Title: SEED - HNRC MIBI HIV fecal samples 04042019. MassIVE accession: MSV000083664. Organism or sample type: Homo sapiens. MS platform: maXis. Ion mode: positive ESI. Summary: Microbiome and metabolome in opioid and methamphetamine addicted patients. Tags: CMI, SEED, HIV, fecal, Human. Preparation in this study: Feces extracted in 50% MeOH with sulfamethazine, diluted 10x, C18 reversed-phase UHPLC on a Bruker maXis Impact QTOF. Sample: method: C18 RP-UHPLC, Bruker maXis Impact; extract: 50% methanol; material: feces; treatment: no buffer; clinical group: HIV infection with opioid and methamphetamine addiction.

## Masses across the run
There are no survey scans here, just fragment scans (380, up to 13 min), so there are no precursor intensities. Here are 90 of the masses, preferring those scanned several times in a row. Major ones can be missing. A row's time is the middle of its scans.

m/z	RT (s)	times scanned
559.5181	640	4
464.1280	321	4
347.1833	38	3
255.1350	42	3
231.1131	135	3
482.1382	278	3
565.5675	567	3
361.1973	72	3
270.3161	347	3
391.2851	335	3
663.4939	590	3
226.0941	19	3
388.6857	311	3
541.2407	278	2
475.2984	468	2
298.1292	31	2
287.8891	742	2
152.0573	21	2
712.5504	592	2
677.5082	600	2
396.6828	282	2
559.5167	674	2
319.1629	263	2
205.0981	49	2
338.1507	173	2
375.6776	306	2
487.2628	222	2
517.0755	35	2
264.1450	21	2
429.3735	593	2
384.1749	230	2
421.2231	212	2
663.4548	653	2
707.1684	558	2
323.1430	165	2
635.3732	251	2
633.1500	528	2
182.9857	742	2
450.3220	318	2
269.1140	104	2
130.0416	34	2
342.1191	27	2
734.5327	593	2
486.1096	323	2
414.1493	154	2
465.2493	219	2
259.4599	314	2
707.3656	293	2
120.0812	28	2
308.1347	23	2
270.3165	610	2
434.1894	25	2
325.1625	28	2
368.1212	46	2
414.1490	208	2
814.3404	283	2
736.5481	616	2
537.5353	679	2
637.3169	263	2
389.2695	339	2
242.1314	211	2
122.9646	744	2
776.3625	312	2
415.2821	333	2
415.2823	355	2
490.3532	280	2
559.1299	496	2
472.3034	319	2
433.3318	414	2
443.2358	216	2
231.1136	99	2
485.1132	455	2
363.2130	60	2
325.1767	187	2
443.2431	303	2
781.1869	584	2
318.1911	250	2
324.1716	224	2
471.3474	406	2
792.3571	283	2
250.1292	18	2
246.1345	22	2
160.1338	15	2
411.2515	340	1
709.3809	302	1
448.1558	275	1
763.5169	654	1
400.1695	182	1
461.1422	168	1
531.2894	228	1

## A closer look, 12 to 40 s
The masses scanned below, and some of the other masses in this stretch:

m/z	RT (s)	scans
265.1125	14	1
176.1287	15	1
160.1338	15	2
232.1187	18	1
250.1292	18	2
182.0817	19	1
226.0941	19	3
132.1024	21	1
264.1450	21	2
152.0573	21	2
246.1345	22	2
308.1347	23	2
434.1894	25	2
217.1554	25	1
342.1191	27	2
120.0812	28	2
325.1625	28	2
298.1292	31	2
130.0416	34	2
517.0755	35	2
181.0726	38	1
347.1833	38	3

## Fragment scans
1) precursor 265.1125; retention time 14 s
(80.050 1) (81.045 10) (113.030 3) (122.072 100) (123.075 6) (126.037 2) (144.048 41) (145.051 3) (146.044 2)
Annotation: [M]+ of Thiamine (C12H17N4OS); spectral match. n1cc(C[n+]2csc(CCO)c2C)c(=N)[nH]c1C Stereochemistry is not determined. (Organoheterocyclic compounds > Diazines).
Peaks:
  144.048: C6H10NOS+
  126.037: C6H8NS+
  122.072: C6H8N3+
  81.045: C4H5N2+

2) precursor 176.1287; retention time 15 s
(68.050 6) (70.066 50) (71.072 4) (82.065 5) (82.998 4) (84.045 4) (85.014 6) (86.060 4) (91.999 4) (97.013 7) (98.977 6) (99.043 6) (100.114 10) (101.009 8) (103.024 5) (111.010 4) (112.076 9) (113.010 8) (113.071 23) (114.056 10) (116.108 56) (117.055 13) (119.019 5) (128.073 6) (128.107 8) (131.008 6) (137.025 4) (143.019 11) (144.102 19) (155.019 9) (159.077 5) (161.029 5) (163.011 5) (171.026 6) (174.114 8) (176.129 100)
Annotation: C8H18NO3+; most likely C8H17NO3 as [M+H]+. No structure assigned. (p = 0.83).
Peaks:
  176.129: C8H18NO3+ precursor
  144.102: C7H14NO2+ loss of CH4O
  128.107: C7H14NO+ loss of CH4O2
  117.055: C5H9O3+ loss of C3H9N
  116.108: C6H14NO+ loss of C2H4O2
  114.056: C5H8NO2+
  112.076: C6H10NO+
  86.060: C4H8NO+ loss of C4H10O2
  84.045: C4H6NO+
  82.065: C5H8N+
  70.066: C4H8N+
  68.050: C4H6N+

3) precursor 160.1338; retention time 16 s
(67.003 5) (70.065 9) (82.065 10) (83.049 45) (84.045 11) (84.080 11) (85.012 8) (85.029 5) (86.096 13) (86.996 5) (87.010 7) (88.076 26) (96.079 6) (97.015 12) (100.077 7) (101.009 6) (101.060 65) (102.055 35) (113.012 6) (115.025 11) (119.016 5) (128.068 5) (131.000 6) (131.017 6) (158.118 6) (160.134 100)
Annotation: Composition C8H18NO2+; not identified further. (p = 0.99).
Peaks:
  160.134: C8H18NO2+ precursor
  102.055: C4H8NO2+ loss of C4H10
  101.060: C5H9O2+ loss of C3H9N
  88.076: C4H10NO+ loss of C4H8O
  86.096: C5H12N+ loss of C3H6O2
  85.029: C4H5O2+
  84.080: C5H10N+ loss of C3H8O2
  84.045: C4H6NO+
  83.049: C5H7O+
  82.065: C5H8N+
  70.065: C4H8N+ loss of C4H10O2

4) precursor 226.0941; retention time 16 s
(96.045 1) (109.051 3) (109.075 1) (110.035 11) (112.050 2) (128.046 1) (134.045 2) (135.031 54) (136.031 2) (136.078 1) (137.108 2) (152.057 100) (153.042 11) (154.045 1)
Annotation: C8H11N5O3, seen as [M+H]+. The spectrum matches Acyclovir, Nc1nc2c(ncn2COCCO)c(=O)[nH]1 (MSI level 2).
Peaks:
  153.042: C5H5N4O2+ loss of C3H7NO
  152.057: C5H6N5O+ protonated guanine
  135.031: C5H3N4O+ loss of C3H9NO2
  128.046: C4H6N3O2+ loss of C4H6N2O
  110.035: C4H4N3O+
  109.051: C4H5N4+

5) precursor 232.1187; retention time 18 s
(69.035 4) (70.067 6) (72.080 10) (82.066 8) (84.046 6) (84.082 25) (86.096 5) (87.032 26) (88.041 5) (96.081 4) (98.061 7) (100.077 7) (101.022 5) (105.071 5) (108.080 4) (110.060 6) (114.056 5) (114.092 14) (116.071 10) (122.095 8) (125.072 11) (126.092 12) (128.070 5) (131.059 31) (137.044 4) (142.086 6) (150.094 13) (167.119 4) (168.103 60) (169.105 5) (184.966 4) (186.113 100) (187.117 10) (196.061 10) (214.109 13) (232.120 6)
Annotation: Composition C10H18NO5+; not identified further. (p = 0.99).
Chance of each structure for C10H19NO6 [M+H-H2O]+:
  CC(C)C(NCC(=O)C(O)C(O)CO)C(=O)O: 0.14
  CC(C)C(NCC1(O)OCC(O)C1O)C(=O)O (in silico): 0.04
  something else: 0.82
Peaks:
  232.120: C10H18NO5+ precursor
  186.113: C9H16NO3+ loss of CH2O2
  168.103: C9H14NO2+ loss of CH2O2 + H2O
  137.044: C4H9O5+ loss of C6H9N
  126.092: C7H12NO+
  116.071: C5H10NO2+
  114.092: C6H12NO+
  110.060: C6H8NO+
  105.071: C8H9+
  98.061: C5H8NO+
  96.081: C6H10N+
  84.082: C5H10N+
  84.046: C4H6NO+
  82.066: C5H8N+
  72.080: C4H10N+

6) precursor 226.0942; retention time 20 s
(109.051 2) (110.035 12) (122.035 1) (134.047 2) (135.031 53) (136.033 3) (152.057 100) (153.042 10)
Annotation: C8H11N5O3, seen as [M+H]+. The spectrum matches Acyclovir, Nc1nc2c(ncn2COCCO)c(=O)[nH]1 (MSI level 2).
Peaks:
  153.042: C5H5N4O2+ loss of C3H7NO
  152.057: C5H6N5O+ protonated guanine
  135.031: C5H3N4O+ loss of C3H9NO2
  134.047: C5H4N5+ loss of C3H8O3
  122.035: C5H4N3O+
  110.035: C4H4N3O+
  109.051: C4H5N4+

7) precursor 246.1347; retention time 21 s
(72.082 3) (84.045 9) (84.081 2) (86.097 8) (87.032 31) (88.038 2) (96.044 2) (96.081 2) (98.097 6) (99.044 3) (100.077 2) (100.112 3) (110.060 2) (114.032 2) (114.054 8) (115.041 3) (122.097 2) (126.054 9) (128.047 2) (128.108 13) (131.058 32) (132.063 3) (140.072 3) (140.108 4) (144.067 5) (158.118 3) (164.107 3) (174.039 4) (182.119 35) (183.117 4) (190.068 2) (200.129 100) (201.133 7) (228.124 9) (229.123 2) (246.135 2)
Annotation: Composition C11H20NO5+; not identified further. (p = 0.99). Likely class: Carboxylic acids and derivatives.
Chance of each structure for C11H19NO5 [M+H]+:
  CC(C)CC(C(=O)O)N1CC(O)CC1C(=O)O: 0.12
  something else: 0.88
Peaks:
  246.135: C11H20NO5+ precursor
  228.124: C11H18NO4+ loss of H2O
  200.129: C10H18NO3+ loss of CH2O2
  182.119: C10H16NO2+ loss of CH2O2 + H2O
  144.067: C6H10NO3+
  140.108: C8H14NO+
  128.108: C7H14NO+
  98.097: C6H12N+
  86.097: C5H12N+
  84.045: C4H6NO+

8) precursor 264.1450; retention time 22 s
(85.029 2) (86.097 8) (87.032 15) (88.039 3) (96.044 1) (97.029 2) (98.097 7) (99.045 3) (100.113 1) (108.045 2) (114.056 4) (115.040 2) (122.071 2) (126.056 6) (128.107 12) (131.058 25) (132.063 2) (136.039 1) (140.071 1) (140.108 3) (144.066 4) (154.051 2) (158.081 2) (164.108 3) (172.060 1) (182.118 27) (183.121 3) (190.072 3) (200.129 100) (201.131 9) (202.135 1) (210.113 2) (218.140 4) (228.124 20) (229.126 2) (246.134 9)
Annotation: C11H22NO6+; most likely C11H21NO6 as [M+H]+. No structure assigned. (p = 0.99). Likely class: Carboxylic acids and derivatives.
Chance of each structure for C11H21NO6 [M+H]+:
  CC(C)CC(NCC(=O)C(O)C(O)CO)C(=O)O: 0.19
  CC(C)CC(NCC1(O)OCC(O)C1O)C(=O)O (in silico): 0.16
  something else: 0.65
Peaks:
  246.134: C11H20NO5+ loss of H2O
  228.124: C11H18NO4+ loss of 2 H2O
  200.129: C10H18NO3+ loss of CH2O2 + H2O
  182.118: C10H16NO2+
  144.066: C6H10NO3+
  128.107: C7H14NO+
  126.056: C6H8NO2+
  98.097: C6H12N+
  86.097: C5H12N+

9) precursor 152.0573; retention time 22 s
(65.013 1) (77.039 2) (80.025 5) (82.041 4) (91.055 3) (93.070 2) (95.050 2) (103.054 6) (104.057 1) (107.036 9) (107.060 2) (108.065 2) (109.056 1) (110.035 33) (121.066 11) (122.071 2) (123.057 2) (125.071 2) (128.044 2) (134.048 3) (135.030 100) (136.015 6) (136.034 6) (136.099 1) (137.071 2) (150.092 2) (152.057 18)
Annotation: Composition C5H6N5O+; not identified further. (p = 1.00). Likely class: Imidazopyrimidines. Possibly formed in the source.
Peaks:
  152.057: C5H6N5O+ precursor
  135.030: C5H3N4O+ loss of NH3
  110.035: C4H4N3O+ loss of CH2N2
  107.036: C4H3N4+ loss of CH3NO
  80.025: C3H2N3+ loss of C2H4N2O

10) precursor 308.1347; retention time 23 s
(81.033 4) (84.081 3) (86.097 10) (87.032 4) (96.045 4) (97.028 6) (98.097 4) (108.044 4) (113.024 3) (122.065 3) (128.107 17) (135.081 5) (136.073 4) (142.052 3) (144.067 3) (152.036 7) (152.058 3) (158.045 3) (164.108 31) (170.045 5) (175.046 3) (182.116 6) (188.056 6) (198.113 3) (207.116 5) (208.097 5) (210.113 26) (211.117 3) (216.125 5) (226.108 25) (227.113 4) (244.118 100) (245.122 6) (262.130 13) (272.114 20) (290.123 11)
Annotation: C12H22NO8+; most likely C12H21NO8 as [M+H]+. No structure assigned. (p = 0.97). Likely class: Carboxylic acids and derivatives.
Chance of each structure for C12H21NO8 [M+H]+:
  CC(C)CC(NC(=O)C1OC(O)C(O)C(O)C1O)C(=O)O (in silico): 0.17
  CC(C)CC(NC(=O)C(O)C(O)C(O)C(O)C=O)C(=O)O (in silico): 0.04
  something else: 0.79
Peaks:
  290.123: C12H20NO7+ loss of H2O
  272.114: C12H18NO6+ loss of 2 H2O
  262.130: C11H20NO6+ loss of CH2O2
  244.118: C11H18NO5+ loss of CH2O2 + H2O
  226.108: C11H16NO4+
  216.125: C10H18NO4+ loss of C2H4O4
  210.113: C11H16NO3+
  208.097: C11H14NO3+
  188.056: C7H10NO5+
  164.108: C10H14NO+
  152.036: C7H6NO3+
  135.081: C9H11O+
  128.107: C7H14NO+
  108.044: C6H6NO+
  98.097: C6H12N+
  97.028: C5H5O2+
  86.097: C5H12N+

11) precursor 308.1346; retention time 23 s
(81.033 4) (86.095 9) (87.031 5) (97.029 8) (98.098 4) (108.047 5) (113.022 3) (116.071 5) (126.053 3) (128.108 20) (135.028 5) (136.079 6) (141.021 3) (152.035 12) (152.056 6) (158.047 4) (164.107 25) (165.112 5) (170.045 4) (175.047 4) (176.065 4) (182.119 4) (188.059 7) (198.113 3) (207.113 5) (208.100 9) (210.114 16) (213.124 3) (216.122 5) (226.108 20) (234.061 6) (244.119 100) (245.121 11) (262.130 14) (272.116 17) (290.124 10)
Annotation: C12H22NO8+; most likely C12H21NO8 as [M+H]+. No structure assigned. (p = 0.95). Likely class: Carboxylic acids and derivatives.
Chance of each structure for C12H21NO8 [M+H]+:
  CC(C)CC(NC(=O)C1OC(O)C(O)C(O)C1O)C(=O)O (in silico): 0.17
  CC(C)CC(NC(=O)C(O)C(O)C(O)C(O)C=O)C(=O)O (in silico): 0.04
  something else: 0.79
Peaks:
  290.124: C12H20NO7+ loss of H2O
  262.130: C11H20NO6+ loss of CH2O2
  244.119: C11H18NO5+ loss of CH2O2 + H2O
  234.061: C8H12NO7+ loss of C4H10O
  226.108: C11H16NO4+
  210.114: C11H16NO3+
  182.119: C10H16NO2+
  164.107: C10H14NO+
  152.056: C4H10NO5+
  152.035: C7H6NO3+
  128.108: C7H14NO+
  116.071: C5H10NO2+
  97.029: C5H5O2+

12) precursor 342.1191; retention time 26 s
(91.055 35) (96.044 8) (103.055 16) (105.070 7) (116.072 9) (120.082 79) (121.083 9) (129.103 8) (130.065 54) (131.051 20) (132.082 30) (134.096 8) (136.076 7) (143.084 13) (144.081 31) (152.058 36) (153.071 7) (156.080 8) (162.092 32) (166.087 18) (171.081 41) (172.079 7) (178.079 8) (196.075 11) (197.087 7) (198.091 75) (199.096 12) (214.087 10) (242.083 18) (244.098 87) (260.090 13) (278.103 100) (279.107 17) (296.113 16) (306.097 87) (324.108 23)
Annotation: C15H20NO8+; most likely C15H19NO8 as [M+H]+. No structure assigned. (p = 0.98).
Chance of each structure for C15H19NO8 [M+H]+:
  O=C(O)C(Cc1ccccc1)NCC(=O)C(O)C(O)C(O)C(=O)O: 0.13
  O=C(O)C(Cc1ccccc1)NC(=O)C1OC(O)C(O)C(O)C1O (in silico): 0.11
  something else: 0.76
Peaks:
  324.108: C15H18NO7+ loss of H2O
  306.097: C15H16NO6+ loss of 2 H2O
  296.113: C14H18NO6+ loss of CH2O2
  278.103: C14H16NO5+ loss of CH2O2 + H2O
  260.090: C11H16O7+•
  244.098: C14H14NO3+
  242.083: C14H12NO3+
  214.087: C13H12NO2+
  198.091: C13H12NO+
  196.075: C13H10NO+
  171.081: C12H11O+
  166.087: C9H12NO2+
  162.092: C10H12NO+
  153.071: C12H9+
  144.081: C10H10N+
  136.076: C8H10NO+
  134.096: C9H12N+
  132.082: C9H10N+
  131.051: C9H7O+
  130.065: C9H8N+
  120.082: C8H10N+
  105.070: C8H9+
  103.055: C8H7+
  91.055: C7H7+

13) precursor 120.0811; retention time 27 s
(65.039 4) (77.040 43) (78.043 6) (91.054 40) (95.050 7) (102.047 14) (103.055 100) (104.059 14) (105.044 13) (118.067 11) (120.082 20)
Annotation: Composition C8H10N+; not identified further. (p = 1.00).
Peaks:
  120.082: C8H10N+ precursor
  103.055: C8H7+ loss of NH3
  102.047: C8H6+•
  91.054: C7H7+ loss of CH3N
  77.040: C6H5+ loss of C2H5N
  65.039: C5H5+ loss of C3H5N

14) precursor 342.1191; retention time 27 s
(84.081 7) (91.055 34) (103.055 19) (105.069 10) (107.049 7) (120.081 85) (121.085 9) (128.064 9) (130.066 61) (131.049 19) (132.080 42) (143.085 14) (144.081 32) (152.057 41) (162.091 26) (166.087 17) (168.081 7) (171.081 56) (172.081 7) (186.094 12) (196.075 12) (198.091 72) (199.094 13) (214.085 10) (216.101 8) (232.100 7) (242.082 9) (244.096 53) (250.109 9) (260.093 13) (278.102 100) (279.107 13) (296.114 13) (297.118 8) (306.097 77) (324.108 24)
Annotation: C15H20NO8+; most likely C15H19NO8 as [M+H]+. No structure assigned. (p = 0.99). Likely class: Carboxylic acids and derivatives.
Chance of each structure for C15H19NO8 [M+H]+:
  O=C(O)C(Cc1ccccc1)NCC(=O)C(O)C(O)C(O)C(=O)O: 0.13
  O=C(O)C(Cc1ccccc1)NC(=O)C1OC(O)C(O)C(O)C1O (in silico): 0.11
  something else: 0.76
Peaks:
  324.108: C15H18NO7+ loss of H2O
  306.097: C15H16NO6+ loss of 2 H2O
  296.114: C14H18NO6+ loss of CH2O2
  278.102: C14H16NO5+ loss of CH2O2 + H2O
  260.093: C14H14NO4+
  250.109: C13H16NO4+ loss of C2H4O4
  244.096: C11H16O6+•
  242.082: C14H12NO3+
  214.085: C10H14O5+•
  198.091: C13H12NO+
  196.075: C10H12O4+•
  171.081: C12H11O+
  168.081: C12H10N+
  166.087: C9H12NO2+
  162.091: C10H12NO+
  144.081: C10H10N+
  143.085: C11H11+
  131.049: C9H7O+
  130.066: C9H8N+
  120.081: C8H10N+
  107.049: C7H7O+
  103.055: C8H7+
  91.055: C7H7+
  84.081: C5H10N+

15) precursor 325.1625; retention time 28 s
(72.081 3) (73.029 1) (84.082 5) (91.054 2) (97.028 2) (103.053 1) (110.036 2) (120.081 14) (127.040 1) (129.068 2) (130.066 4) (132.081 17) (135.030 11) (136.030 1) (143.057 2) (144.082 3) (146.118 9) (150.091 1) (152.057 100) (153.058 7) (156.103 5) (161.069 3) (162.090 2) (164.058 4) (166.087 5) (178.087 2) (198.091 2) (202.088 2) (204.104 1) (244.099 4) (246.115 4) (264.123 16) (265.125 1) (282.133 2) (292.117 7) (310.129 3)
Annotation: Level 3: C13H20N6O4 | [M+H]+ | Valacyclovir or isomer | CC(C)C(N)C(=O)OCCOCn1cnc2c(O)nc(=N)[nH]c21.
Peaks:
  156.103: C8H14NO2+
  152.057: C5H6N5O+
  146.118: C7H16NO2+
  135.030: C5H3N4O+
  110.036: C4H4N3O+
  84.082: C5H10N+
  73.029: C3H5O2+
  72.081: C4H10N+

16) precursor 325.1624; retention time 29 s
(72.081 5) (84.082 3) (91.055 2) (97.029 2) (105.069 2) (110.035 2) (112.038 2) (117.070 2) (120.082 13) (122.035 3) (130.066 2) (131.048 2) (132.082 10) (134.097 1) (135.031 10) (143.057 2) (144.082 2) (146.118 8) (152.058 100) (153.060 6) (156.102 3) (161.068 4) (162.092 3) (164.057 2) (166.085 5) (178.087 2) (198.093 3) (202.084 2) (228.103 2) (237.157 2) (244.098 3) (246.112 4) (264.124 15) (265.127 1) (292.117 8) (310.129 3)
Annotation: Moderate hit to Valacyclovir, CC(C)C(N)C(=O)OCCOCn1cnc2c(O)nc(=N)[nH]c21; C13H20N6O4 as [M+H]+. The formula is firmer than the structure. Class: Organic acids and derivatives > Carboxylic acids and derivatives.
Peaks:
  164.057: C6H6N5O+
  156.102: C8H14NO2+
  152.058: C5H6N5O+
  146.118: C7H16NO2+
  135.031: C5H3N4O+
  122.035: C5H4N3O+
  110.035: C4H4N3O+
  84.082: C5H10N+
  72.081: C4H10N+

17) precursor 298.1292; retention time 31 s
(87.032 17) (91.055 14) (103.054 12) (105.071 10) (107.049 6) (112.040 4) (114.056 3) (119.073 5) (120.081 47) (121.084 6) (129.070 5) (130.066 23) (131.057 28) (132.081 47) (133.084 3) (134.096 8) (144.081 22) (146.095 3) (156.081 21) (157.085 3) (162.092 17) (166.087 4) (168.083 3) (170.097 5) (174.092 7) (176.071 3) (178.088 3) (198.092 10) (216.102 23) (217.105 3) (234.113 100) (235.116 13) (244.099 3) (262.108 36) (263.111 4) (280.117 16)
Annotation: C14H20NO6+; most likely C14H19NO6 as [M+H]+. No structure assigned. (p = 0.99). Likely class: Carboxylic acids and derivatives.
Chance of each structure for C14H19NO6 [M+H]+:
  O=C(O)C(Cc1ccccc1)NCC1(O)OCC(O)C1O: 0.28
  O=CC(NC(Cc1ccccc1)C(=O)O)C(O)C(O)CO (in silico): 0.05
  O=C(O)C(Cc1ccccc1)N=CC(O)C(O)C(O)CO (in silico): 0.03
  something else: 0.64
Peaks:
  262.108: C14H16NO4+ loss of 2 H2O
  234.113: C13H16NO3+ loss of CH2O2 + H2O
  216.102: C13H14NO2+
  198.092: C13H12NO+
  174.092: C11H12NO+
  170.097: C12H12N+
  166.087: C9H12NO2+
  162.092: C10H12NO+
  156.081: C11H10N+
  144.081: C10H10N+
  134.096: C9H12N+
  132.081: C9H10N+
  130.066: C9H8N+
  129.070: C10H9+
  120.081: C8H10N+
  107.049: C7H7O+
  105.071: C8H9+
  103.054: C8H7+
  91.055: C7H7+

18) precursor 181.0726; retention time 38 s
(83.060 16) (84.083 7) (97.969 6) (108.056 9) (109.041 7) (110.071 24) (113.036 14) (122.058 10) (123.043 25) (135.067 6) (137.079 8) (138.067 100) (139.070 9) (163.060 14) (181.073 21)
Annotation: [M+H]+ of Theobromine (C7H8N4O2); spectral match. Cn1cnc2c1c(=O)[nH]c(=O)n2C. (Organoheterocyclic compounds > Imidazopyrimidines).
Peaks:
  181.073: C7H9N4O2+ precursor
  138.067: C6H8N3O+ loss of HNCO
  135.067: C6H7N4+ loss of CH2O2
  123.043: C5H5N3O+•
  110.071: C5H8N3+ loss of C2HNO2
  109.041: C5H5N2O+ loss of C2H4N2O
  108.056: C5H6N3+ loss of C2H3NO2
  83.060: C4H7N2+ loss of C3H2N2O2

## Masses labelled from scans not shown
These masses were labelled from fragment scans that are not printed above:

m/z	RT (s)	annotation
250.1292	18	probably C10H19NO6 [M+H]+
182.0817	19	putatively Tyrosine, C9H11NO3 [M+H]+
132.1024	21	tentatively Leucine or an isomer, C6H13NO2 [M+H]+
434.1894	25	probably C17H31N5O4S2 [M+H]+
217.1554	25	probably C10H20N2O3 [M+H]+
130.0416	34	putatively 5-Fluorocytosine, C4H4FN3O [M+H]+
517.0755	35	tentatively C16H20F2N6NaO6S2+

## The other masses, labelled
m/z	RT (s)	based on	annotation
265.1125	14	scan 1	putatively Thiamine, C12H17N4OS [M]+
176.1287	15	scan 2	probably C8H17NO3 [M+H]+
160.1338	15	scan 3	C8H18NO2+
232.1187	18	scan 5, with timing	probably [M+H-H2O]+ of the molecule that gives 250.1292 (C10H19NO6)
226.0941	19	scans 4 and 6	putatively Acyclovir, C8H11N5O3 [M+H]+
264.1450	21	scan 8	probably C11H21NO6 [M+H]+
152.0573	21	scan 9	C5H6N5O+
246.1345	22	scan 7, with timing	probably [M+H-H2O]+ of the molecule that gives 264.1450 (C11H21NO6)
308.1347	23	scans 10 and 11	probably C12H21NO8 [M+H]+
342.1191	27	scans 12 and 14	probably C15H19NO8 [M+H]+
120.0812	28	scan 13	C8H10N+
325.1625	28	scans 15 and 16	tentatively Valacyclovir or an isomer, C13H20N6O4 [M+H]+
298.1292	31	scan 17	probably C14H19NO6 [M+H]+
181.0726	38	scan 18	putatively Theobromine, C7H8N4O2 [M+H]+
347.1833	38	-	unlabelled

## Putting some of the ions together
- At 18 s, 2 masses probably come from one molecule, C10H19NO6: 250.1292 [M+H]+ and 232.1187 [M+H-H2O]+.
- At 21 s, 2 masses probably come from one molecule, C11H21NO6: 264.1450 [M+H]+ and 246.1345 [M+H-H2O]+.